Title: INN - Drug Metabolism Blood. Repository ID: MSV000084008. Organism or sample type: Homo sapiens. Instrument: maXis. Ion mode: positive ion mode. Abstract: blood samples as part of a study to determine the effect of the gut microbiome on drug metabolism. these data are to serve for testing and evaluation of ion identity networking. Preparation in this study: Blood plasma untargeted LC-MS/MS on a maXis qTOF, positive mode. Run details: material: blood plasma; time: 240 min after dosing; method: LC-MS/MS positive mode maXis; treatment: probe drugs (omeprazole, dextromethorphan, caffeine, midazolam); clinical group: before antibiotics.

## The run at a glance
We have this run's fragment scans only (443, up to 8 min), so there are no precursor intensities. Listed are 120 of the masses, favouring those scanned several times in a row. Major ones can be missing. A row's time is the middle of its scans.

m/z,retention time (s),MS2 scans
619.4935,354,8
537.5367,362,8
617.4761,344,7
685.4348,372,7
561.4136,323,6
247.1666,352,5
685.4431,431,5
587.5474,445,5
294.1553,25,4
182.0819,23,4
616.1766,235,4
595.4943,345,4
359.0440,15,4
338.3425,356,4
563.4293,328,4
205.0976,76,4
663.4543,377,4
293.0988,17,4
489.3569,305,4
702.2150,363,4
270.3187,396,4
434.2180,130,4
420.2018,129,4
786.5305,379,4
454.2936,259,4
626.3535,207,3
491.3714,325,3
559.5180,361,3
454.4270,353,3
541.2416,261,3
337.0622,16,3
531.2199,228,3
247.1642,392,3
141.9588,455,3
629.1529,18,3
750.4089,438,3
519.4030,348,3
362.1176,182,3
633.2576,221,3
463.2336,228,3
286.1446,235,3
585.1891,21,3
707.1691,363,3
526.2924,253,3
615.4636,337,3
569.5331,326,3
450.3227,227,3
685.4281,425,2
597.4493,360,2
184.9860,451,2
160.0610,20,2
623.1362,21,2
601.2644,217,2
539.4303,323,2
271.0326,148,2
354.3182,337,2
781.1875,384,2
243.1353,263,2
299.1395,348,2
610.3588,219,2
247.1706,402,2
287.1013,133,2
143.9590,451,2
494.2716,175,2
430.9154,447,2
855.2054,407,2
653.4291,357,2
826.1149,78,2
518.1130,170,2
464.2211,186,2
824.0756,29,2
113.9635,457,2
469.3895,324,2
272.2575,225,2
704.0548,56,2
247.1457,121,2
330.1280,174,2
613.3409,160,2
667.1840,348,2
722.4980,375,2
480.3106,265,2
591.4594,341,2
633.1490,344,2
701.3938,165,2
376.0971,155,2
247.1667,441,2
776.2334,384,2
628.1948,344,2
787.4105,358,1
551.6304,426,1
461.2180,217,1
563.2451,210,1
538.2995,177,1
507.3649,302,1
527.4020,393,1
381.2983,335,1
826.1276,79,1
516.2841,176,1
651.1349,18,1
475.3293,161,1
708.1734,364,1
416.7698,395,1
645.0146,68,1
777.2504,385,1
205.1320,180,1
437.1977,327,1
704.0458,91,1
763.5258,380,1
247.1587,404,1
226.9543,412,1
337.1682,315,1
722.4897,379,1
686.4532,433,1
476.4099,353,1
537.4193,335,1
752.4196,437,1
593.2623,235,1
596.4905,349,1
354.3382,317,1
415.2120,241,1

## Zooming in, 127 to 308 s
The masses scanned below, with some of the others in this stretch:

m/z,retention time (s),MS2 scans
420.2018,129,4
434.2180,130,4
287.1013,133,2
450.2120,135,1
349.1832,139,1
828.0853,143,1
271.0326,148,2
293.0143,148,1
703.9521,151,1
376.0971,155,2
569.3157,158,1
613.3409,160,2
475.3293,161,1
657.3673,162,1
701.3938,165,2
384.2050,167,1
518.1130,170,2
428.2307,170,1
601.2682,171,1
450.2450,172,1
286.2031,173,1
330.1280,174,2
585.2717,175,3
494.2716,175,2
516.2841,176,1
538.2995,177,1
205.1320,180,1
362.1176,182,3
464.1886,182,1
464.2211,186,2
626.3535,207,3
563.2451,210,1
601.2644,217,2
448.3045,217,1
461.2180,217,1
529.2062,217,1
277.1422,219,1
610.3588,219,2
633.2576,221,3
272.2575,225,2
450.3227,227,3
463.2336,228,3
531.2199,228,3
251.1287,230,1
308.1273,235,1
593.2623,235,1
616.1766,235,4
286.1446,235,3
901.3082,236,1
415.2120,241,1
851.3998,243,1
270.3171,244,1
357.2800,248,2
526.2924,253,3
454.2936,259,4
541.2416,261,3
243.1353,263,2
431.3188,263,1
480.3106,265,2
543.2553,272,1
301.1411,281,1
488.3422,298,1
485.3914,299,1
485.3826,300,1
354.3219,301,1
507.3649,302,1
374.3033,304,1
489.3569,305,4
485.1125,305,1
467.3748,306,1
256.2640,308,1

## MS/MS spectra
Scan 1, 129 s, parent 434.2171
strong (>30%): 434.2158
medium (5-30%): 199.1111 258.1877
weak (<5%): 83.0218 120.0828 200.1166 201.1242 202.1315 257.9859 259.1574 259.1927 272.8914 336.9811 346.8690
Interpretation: Tentatively dextrorphan O-glucuronide, CN1CCC23CCCCC2C1Cc1ccc(OC2OC(C(=O)O)C(O)C(O)C2O)cc13 or a related isomer (C23H31NO7, [M+H]+). Class: Morphinans. A better scan would help confirm this.
Fragment ions:
- 199.1111 C14H15O+
- 258.1877 C17H24NO+
- 434.2158 C23H32NO7+ precursor

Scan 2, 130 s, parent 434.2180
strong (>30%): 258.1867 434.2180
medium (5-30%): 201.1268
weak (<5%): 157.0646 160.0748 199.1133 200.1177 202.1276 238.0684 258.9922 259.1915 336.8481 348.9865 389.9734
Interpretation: Tentatively dextrorphan O-glucuronide, CN1CCC23CCCCC2C1Cc1ccc(OC2OC(C(=O)O)C(O)C(O)C2O)cc13 or a related isomer (C23H31NO7, [M+H]+). Class: Morphinans.
Fragment ions:
- 199.1133 C14H15O+
- 201.1268 C14H17O+
- 258.1867 C17H24NO+
- 434.2180 C23H32NO7+ precursor

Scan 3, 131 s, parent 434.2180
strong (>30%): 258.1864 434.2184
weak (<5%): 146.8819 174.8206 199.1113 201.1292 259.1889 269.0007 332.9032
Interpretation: Tentatively dextrorphan O-glucuronide, CN1CCC23CCCCC2C1Cc1ccc(OC2OC(C(=O)O)C(O)C(O)C2O)cc13 or a related isomer (C23H31NO7, [M+H]+). Class: Morphinans.
Fragment ions:
- 199.1113 C14H15O+
- 201.1292 C14H17O+
- 258.1864 C17H24NO+
- 434.2184 C23H32NO7+ precursor

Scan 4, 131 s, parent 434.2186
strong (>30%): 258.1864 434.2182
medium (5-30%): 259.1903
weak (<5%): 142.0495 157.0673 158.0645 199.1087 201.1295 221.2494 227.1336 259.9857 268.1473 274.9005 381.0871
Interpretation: Tentatively dextrorphan O-glucuronide, CN1CCC23CCCCC2C1Cc1ccc(OC2OC(C(=O)O)C(O)C(O)C2O)cc13 or a related isomer (C23H31NO7, [M+H]+). Class: Morphinans.
Fragment ions:
- 201.1295 C14H17O+
- 258.1864 C17H24NO+
- 434.2182 C23H32NO7+ precursor

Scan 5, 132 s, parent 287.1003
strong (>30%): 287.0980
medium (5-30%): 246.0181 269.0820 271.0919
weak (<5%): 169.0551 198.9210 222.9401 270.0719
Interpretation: Composition C13H16N2NaO4+; not identified further. A better scan would help confirm this.

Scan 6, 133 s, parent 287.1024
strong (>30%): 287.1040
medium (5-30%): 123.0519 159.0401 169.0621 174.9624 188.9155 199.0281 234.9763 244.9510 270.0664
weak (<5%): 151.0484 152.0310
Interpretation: Tentatively Phenylacetylglutamine, NC(=O)CCC(NC(=O)Cc1ccccc1)C(=O)O (C13H16N2O4, [M+Na]+). Class: Carboxylic acids and derivatives. A better scan would help confirm this.
Ranked candidates for C13H16N2O4 [M+Na]+:
- Phenylacetylglutamine, NC(=O)CCC(NC(=O)Cc1ccccc1)C(=O)O, p=0.52
- something else, p=0.48
Fragment ions:
- 123.0519 C4H8N2NaO+
- 152.0310 C5H7NNaO3+

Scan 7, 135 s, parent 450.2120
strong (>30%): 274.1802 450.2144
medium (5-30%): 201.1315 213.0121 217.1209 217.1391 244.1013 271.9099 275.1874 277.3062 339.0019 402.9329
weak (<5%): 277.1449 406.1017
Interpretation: Likely formula C23H31NO8 ([M+H]+, ion C23H32NO8+). A better scan would help confirm this.
Ranked candidates for C23H31NO8 [M+H]+:
- C[N+]1([O-])CCC23CCCCC2C1Cc1ccc(OC2OC(C(=O)O)C(O)C(O)C2O)cc13 (in silico), p=0.08
- CN1CCC23CCCCC2C1C(O)c1ccc(OC2OC(C(=O)O)C(O)C(O)C2O)cc13, p=0.08
- something else, p=0.84
Fragment ions:
- 217.1209 C14H17O2+
- 244.1013 C7H18NO8+
- 274.1802 C17H24NO2+
- 275.1874 C14H27O5+
- 277.1449 C16H21O4+
- 450.2144 C23H32NO8+ precursor

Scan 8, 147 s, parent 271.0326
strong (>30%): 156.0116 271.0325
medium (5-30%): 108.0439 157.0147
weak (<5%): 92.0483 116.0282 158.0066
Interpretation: Neutral formula C9H10N4O2S2 ([M+H]+); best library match sulfamethizole, SMILES Cc1nnc(NS(=O)(=O)c2ccc(N)cc2)s1. Compound class: Benzene and substituted derivatives.
Fragment ions:
- 92.0483 C6H6N+ (piece *c1ccc(N)cc1)
- 108.0439 C6H6NO+
- 116.0282 C3H6N3S+
- 156.0116 C6H6NO2S+ (piece *S(=O)(=O)c1ccc(N)cc1)
- 271.0325 C9H11N4O2S2+ precursor

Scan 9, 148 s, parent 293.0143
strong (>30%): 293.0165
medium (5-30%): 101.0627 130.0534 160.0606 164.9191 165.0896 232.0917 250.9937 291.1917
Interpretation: Elutes with scan 8, and together they fit one molecule, C9H10N4O2S2, as [M+H]+ there and [M+Na]+ here. The ion is then C9H10N4NaO2S2+.

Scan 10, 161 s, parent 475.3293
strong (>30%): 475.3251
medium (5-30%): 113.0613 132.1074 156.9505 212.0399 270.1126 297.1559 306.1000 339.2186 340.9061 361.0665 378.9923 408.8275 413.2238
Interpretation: Best ion formula, uncertain: C24H44N4NaO4+. Another ion of the same compound would help confirm this.

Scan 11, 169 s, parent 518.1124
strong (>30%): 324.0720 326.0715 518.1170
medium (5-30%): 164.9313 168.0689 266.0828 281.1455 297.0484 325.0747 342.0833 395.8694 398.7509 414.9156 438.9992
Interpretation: Likely formula C24H21ClFN3O7 ([M+H]+, ion C24H22ClFN3O7+). Class: Benzodiazepines.
Ranked candidates for C24H21ClFN3O7 [M+H]+:
- 1-hydroxymidazolam beta-glucuronide, O=C(O)C1OC(OCc2ncc3n2-c2ccc(Cl)cc2C(c2ccccc2F)=NC3)C(O)C(O)C1O, p=0.40
- 4-hydroxymidazolam beta-glucuronide, Cc1ncc2n1-c1ccc(Cl)cc1C(c1ccccc1F)=NC2OC1OC(C(=O)O)C(O)C(O)C1O, p=0.19
- O=C(O)C1OC(OCc2cnc3n2-c2ccc(Cl)cc2C(c2ccccc2F)=NC3)C(O)C(O)C1O, p=0.14
- something else, p=0.27
Fragment ions:
- 168.0689 C5H12ClFN3+
- 281.1455 C18H18FN2+
- 518.1170 C24H22ClFN3O7+ precursor

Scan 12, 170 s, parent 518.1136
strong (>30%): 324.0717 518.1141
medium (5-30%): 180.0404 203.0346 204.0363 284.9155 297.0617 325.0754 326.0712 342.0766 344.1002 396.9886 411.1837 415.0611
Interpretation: Tentatively 1-hydroxymidazolam beta-glucuronide, O=C(O)C1OC(OCc2ncc3n2-c2ccc(Cl)cc2C(c2ccccc2F)=NC3)C(O)C(O)C1O or a related isomer (C24H21ClFN3O7, [M+H]+). Class: Benzodiazepines.
Ranked candidates for C24H21ClFN3O7 [M+H]+:
- 1-hydroxymidazolam beta-glucuronide, O=C(O)C1OC(OCc2ncc3n2-c2ccc(Cl)cc2C(c2ccccc2F)=NC3)C(O)C(O)C1O, p=0.40
- 4-hydroxymidazolam beta-glucuronide, Cc1ncc2n1-c1ccc(Cl)cc1C(c1ccccc1F)=NC2OC1OC(C(=O)O)C(O)C(O)C1O, p=0.16
- O=C(O)C1OC(OCc2cnc3n2-c2ccc(Cl)cc2C(c2ccccc2F)=NC3)C(O)C(O)C1O, p=0.09
- something else, p=0.35
Fragment ions:
- 204.0363 C3H11ClN3O5+
- 415.0611 C21H16ClO7+
- 518.1141 C24H22ClFN3O7+ precursor

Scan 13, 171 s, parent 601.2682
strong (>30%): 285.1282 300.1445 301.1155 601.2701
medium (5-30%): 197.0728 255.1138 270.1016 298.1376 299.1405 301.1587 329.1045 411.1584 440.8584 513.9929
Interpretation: Best ion formula, uncertain: C33H37N4O7+. A better scan would help confirm this.
Fragment ions:
- 197.0728 C12H9N2O+
- 255.1138 C15H15N2O2+
- 270.1016 C18H12N3+
- 285.1282 C21H17O+
- 298.1376 C13H20N3O5+
- 300.1445 C14H22NO6+
- 301.1587 C22H21O+
- 601.2701 C33H37N4O7+ precursor

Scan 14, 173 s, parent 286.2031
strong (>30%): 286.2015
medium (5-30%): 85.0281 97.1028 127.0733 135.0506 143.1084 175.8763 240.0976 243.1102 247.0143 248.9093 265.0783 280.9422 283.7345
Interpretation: Composition C15H28NO4+; not identified further. A better scan would help confirm this.

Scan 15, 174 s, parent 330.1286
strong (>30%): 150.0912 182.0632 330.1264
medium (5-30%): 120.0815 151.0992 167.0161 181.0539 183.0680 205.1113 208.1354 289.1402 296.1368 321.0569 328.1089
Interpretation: [M+H]+ of C17H19N3O2S, probably Ufiprazole, COc1ccc2nc(SCc3ncc(C)c(OC)c3C)[nH]c2c1. Class: Benzimidazoles.
Ranked candidates for C17H19N3O2S [M+H]+:
- Ufiprazole, COc1ccc2nc(SCc3ncc(C)c(OC)c3C)[nH]c2c1, p=0.85
- something else, p=0.15
Fragment ions:
- 120.0815 C8H10N+
- 150.0912 C9H12NO+ (piece *Cc1ncc(C)c(OC)c1C)
- 167.0161 C8H7O2S+
- 182.0632 C9H12NOS+ (piece *SCc1ncc(C)c(OC)c1C)
- 296.1368 C17H18N3O2+
- 330.1264 C17H20N3O2S+ precursor

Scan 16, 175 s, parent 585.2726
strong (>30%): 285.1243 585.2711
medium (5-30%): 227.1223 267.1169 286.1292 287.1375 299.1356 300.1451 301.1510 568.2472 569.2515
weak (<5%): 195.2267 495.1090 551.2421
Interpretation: Best ion formula, uncertain: C33H37N4O6+. Class: Tetrapyrroles and derivatives.
Fragment ions:
- 227.1223 C7H19N2O6+
- 267.1169 C21H15+
- 300.1451 C14H22NO6+
- 301.1510 C12H21N4O5+
- 568.2472 C33H34N3O6+
- 585.2711 C33H37N4O6+ precursor

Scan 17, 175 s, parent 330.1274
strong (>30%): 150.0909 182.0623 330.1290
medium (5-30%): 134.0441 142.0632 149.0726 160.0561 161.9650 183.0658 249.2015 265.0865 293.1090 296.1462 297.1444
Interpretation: [M+H]+ of C17H19N3O2S; probably Ufiprazole, COc1ccc2nc(SCc3ncc(C)c(OC)c3C)[nH]c2c1 or a near isomer. Class: Benzimidazoles.
Ranked candidates for C17H19N3O2S [M+H]+:
- Ufiprazole, COc1ccc2nc(SCc3ncc(C)c(OC)c3C)[nH]c2c1, p=0.34
- COc1c(C)cnc(CSc2nc3ccc(O)cc3n2C)c1C (in silico), p=0.03
- COc1c(C)cnc(CSc2nc3cc(O)ccc3n2C)c1C (in silico), p=0.03
- something else, p=0.60
Fragment ions:
- 142.0632 C10H8N+
- 150.0909 C9H12NO+
- 182.0623 C9H12NOS+
- 330.1290 C17H20N3O2S+ precursor

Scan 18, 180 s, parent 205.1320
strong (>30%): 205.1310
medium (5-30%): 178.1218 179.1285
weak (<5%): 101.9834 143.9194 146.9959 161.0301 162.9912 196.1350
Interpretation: Composition C10H18N2NaO+; not identified further. A better scan would help confirm this.
Fragment ions:
- 178.1218 C9H17NNaO+
- 205.1310 C10H18N2NaO+ precursor

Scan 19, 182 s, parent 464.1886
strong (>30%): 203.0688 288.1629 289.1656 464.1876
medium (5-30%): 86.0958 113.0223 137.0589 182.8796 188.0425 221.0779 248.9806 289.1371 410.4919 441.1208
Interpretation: Likely formula C23H29NO9 ([M+H]+, ion C23H30NO9+). Class: Organooxygen compounds. A better scan would help confirm this.
Ranked candidates for C23H29NO9 [M+H]+:
- COc1cc(C=CC=CC(=O)N2CCCCC2)ccc1OC1OC(C(=O)O)C(O)C(O)C1O (in silico), p=0.17
- something else, p=0.83
Fragment ions:
- 86.0958 C5H12N+
- 113.0223 C5H5O3+
- 137.0589 C8H9O2+
- 203.0688 C12H11O3+
- 288.1629 C17H22NO3+
- 289.1656 C14H25O6+
- 464.1876 C23H30NO9+ precursor

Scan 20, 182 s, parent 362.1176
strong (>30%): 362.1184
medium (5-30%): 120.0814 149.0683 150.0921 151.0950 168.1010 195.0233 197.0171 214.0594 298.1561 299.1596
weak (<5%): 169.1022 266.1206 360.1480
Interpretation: [M+H]+ of C17H19N3O4S, probably Omeprazole sulfone, COc1ccc2nc(S(=O)(=O)Cc3ncc(C)c(OC)c3C)[nH]c2c1. Class: Benzimidazoles.
Ranked candidates for C17H19N3O4S [M+H]+:
- Omeprazole sulfone, COc1ccc2nc(S(=O)(=O)Cc3ncc(C)c(OC)c3C)[nH]c2c1, p=0.82
- 5-hydroxyomeprazole, COc1ccc2nc([S+]([O-])Cc3ncc(CO)c(OC)c3C)[nH]c2c1, p=0.05
- COc1c(C)cnc(CS(=O)(=O)c2nc3ccccc3n2OC)c1C, p=0.04
- something else, p=0.09
Fragment ions:
- 120.0814 C8H10N+
- 150.0921 C9H12NO+ (piece *Cc1ncc(C)c(OC)c1C)
- 168.1010 C9H14NO2+
- 214.0594 C11H8N3O2+
- 298.1561 C17H20N3O2+
- 362.1184 C17H20N3O4S+ precursor

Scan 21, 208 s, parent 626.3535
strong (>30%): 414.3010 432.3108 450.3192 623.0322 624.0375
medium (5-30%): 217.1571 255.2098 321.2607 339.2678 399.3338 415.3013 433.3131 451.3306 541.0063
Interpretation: Likely formula C32H51NO11 ([M+H]+, ion C32H52NO11+). Class: Steroids and steroid derivatives.
Ranked candidates for C32H51NO11 [M+H]+:
- Glycochenodeoxycholic acid 3-glucuronide, CC(CCC(=O)NCC(=O)O)C1CCC2C3C(O)CC4CC(OC5OC(C(=O)O)C(O)C(O)C5O)CCC4(C)C3CCC12C, p=0.24
- CC(CCC(=O)NCC(=O)O)C1CCC2C3CCC4CC(OC5OC(C(=O)O)C(O)C(O)C5O)CCC4(C)C3CC(O)C12C (in silico), p=0.05
- something else, p=0.71
Fragment ions:
- 217.1571 C15H21O+
- 255.2098 C19H27+
- 339.2678 C24H35O+
- 414.3010 C26H40NO3+
- 432.3108 C26H42NO4+
- 450.3192 C26H44NO5+
- 451.3306 C23H47O8+

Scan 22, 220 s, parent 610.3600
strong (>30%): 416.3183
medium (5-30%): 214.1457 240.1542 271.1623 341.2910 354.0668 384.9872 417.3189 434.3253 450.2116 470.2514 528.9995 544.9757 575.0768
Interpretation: Best ion formula, uncertain: C32H52NO10+.
Ranked candidates for C32H51NO10 [M+H]+:
- CC(CCC(=O)NCC(=O)O)C1CCC2C3CCC4CC(OC5OC(C(=O)O)C(O)C(O)C5O)CCC4(C)C3CCC12C, p=0.40
- something else, p=0.60
Fragment ions:
- 214.1457 C11H20NO3+
- 416.3183 C26H42NO3+
- 434.3253 C26H44NO4+
- 450.2116 C23H32NO8+

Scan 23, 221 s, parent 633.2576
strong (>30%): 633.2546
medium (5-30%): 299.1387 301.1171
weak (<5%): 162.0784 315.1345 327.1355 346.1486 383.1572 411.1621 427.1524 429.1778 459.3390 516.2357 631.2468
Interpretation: Best ion formula, uncertain: C33H37N4O9+. This spectrum alone may not be enough to confirm it.
Fragment ions:
- 299.1387 C17H19N2O3+
- 346.1486 C15H24NO8+
- 633.2546 C33H37N4O9+ precursor

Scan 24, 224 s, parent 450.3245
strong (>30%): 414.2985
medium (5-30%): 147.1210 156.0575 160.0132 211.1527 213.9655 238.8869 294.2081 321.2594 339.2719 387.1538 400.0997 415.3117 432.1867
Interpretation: Tentatively glycodeoxycholic acid, CC(CCC(=O)NCC(=O)O)C1CCC2C3CCC4CC(O)CCC4(C)C3CC(O)C12C (C26H43NO5, [M+H]+). Class: Steroids and steroid derivatives.
Ranked candidates for C26H43NO5 [M+H]+:
- glycodeoxycholic acid, CC(CCC(=O)NCC(=O)O)C1CCC2C3CCC4CC(O)CCC4(C)C3CC(O)C12C, p=0.58
- Glycohyodeoxycholic acid, CC(CCC(=O)NCC(=O)O)C1CCC2C3CC(O)C4CC(O)CCC4(C)C3CCC12C, p=0.05
- something else, p=0.37
Fragment ions:
- 294.2081 C17H28NO3+
- 321.2594 C24H33+
- 339.2719 C24H35O+
- 414.2985 C26H40NO3+

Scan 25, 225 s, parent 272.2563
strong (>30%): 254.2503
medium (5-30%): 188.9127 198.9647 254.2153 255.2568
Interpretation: Likely formula C16H33NO2 ([M+H]+, ion C16H34NO2+).
Fragment ions:
- 254.2503 C16H32NO+

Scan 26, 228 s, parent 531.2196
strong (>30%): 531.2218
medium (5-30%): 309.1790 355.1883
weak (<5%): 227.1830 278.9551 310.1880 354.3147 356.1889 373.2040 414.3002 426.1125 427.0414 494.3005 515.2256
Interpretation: Best ion formula, uncertain: C26H36NaO10+.

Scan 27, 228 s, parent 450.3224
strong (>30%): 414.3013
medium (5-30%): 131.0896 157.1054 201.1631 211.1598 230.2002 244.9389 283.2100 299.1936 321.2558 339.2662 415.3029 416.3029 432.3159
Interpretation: Likely formula C26H43NO5 ([M+H]+, ion C26H44NO5+). Class: Steroids and steroid derivatives.
Fragment ions:
- 201.1631 C15H21+
- 321.2558 C24H33+
- 339.2662 C24H35O+
- 414.3013 C26H40NO3+
- 432.3159 C26H42NO4+

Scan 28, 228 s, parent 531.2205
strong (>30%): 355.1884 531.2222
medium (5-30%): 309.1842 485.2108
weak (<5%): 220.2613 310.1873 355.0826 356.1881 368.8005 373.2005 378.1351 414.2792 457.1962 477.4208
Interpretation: Likely formula C26H36O10 ([M+Na]+, ion C26H36NaO10+).
Fragment ions:
- 355.0826 C17H16NaO7+
- 355.1884 C20H28NaO4+
- 485.2108 C25H34NaO8+
- 531.2222 C26H36NaO10+ precursor

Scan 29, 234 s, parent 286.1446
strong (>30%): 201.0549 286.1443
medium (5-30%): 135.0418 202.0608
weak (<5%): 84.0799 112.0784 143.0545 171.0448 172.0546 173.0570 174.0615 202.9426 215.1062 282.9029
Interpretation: Composition C17H20NO3+; not identified further. Class: Benzodioxoles. A better scan would help confirm this.
Fragment ions:
- 171.0448 C11H7O2+
- 201.0549 C12H9O3+
- 286.1443 C17H20NO3+ precursor

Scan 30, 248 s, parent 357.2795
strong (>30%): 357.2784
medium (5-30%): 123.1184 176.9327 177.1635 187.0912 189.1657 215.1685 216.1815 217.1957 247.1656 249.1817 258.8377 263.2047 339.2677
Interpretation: Best ion formula, uncertain: C24H37O2+.

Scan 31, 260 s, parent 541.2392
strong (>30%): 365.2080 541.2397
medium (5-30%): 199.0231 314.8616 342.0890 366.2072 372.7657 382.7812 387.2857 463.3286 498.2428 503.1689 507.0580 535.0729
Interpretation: Best ion formula, uncertain: C28H38NaO9+. A better scan would help confirm this.
Fragment ions:
- 365.2080 C22H30NaO3+
- 541.2397 C28H38NaO9+ precursor

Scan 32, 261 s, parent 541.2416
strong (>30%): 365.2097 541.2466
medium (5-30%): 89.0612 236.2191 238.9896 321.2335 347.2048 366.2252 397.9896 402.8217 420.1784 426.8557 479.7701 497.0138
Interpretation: Best ion formula, uncertain: C28H38NaO9+. A better scan would help confirm this.

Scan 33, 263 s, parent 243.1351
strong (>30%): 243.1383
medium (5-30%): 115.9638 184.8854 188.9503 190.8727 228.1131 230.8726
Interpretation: Best ion formula, uncertain: C14H20NaO2+.

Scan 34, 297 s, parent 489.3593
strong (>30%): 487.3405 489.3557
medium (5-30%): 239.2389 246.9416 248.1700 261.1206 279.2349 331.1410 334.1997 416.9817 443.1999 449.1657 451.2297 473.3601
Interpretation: Composition C30H49O5+; not identified further. A better scan would help confirm this.

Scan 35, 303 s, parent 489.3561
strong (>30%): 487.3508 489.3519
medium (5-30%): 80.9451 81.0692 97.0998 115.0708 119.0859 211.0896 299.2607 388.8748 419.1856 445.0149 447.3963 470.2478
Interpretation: Composition C30H49O5+; not identified further. A better scan would help confirm this. Some main peaks are unassigned, so the spectrum may be mixed.

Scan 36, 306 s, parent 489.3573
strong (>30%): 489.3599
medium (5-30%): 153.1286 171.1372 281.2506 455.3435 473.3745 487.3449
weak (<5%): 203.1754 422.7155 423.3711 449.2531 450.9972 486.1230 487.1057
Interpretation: Best ion formula, uncertain: C30H49O5+.

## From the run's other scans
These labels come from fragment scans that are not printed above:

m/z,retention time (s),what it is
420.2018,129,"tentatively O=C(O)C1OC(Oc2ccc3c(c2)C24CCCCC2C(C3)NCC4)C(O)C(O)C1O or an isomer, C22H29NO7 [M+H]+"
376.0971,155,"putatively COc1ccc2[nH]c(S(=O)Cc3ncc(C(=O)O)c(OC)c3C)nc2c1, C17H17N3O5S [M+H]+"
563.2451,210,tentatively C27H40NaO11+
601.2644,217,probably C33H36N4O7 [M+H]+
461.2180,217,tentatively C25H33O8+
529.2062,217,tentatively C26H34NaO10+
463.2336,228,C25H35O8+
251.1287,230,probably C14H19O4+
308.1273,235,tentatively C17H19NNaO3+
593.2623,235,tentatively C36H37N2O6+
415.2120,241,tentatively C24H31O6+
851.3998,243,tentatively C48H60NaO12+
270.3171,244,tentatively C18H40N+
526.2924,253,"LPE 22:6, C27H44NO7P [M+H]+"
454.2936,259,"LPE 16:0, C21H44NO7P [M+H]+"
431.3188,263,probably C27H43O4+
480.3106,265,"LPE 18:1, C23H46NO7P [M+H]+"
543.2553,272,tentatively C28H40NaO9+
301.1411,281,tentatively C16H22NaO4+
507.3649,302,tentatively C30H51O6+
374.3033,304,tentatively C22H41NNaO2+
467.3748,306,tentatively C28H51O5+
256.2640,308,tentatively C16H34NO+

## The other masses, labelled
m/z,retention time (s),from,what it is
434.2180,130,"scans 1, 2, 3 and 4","tentatively dextrorphan O-glucuronide or an isomer, C23H31NO7 [M+H]+"
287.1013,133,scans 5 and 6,"tentatively Phenylacetylglutamine, C13H16N2O4 [M+Na]+"
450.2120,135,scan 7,probably C23H31NO8 [M+H]+
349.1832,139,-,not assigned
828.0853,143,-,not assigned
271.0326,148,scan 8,"putatively sulfamethizole, C9H10N4O2S2 [M+H]+, often an added standard"
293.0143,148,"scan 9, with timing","probably [M+Na]+ of the molecule that gives 271.0326 (putatively sulfamethizole), often an added standard"
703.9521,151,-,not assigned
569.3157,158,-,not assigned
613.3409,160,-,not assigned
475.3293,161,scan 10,tentatively C24H44N4NaO4+
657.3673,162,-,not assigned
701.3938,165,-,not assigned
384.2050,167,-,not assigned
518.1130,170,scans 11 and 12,"tentatively 1-hydroxymidazolam beta-glucuronide or an isomer, C24H21ClFN3O7 [M+H]+"
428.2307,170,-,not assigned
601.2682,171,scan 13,tentatively C33H37N4O7+
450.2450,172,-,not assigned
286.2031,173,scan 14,probably C15H28NO4+
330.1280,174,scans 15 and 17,"likely Ufiprazole, C17H19N3O2S [M+H]+"
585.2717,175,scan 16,tentatively C33H37N4O6+
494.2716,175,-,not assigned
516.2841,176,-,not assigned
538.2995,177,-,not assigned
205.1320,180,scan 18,probably C10H18N2NaO+
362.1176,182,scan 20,"likely Omeprazole sulfone, C17H19N3O4S [M+H]+"
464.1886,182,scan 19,probably C23H29NO9 [M+H]+
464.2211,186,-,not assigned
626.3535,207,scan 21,probably C32H51NO11 [M+H]+
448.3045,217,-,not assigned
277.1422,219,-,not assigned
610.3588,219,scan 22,tentatively C32H52NO10+
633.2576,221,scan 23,tentatively C33H37N4O9+
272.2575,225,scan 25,probably C16H33NO2 [M+H]+
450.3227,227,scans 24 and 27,"tentatively glycodeoxycholic acid, C26H43NO5 [M+H]+"
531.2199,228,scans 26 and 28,probably C26H36O10 [M+Na]+
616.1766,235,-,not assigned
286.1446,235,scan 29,probably C17H20NO3+
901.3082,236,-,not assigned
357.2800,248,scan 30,tentatively C24H37O2+
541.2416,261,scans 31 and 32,tentatively C28H38NaO9+
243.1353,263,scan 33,tentatively C14H20NaO2+
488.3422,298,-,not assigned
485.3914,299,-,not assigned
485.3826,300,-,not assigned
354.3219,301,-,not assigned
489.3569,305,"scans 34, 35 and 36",probably C30H49O5+
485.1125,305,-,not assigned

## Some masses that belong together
- At 148 s, 2 masses probably come from one molecule, putatively sulfamethizole (C9H10N4O2S2), often an added standard: 271.0326 [M+H]+ and 293.0143 [M+Na]+.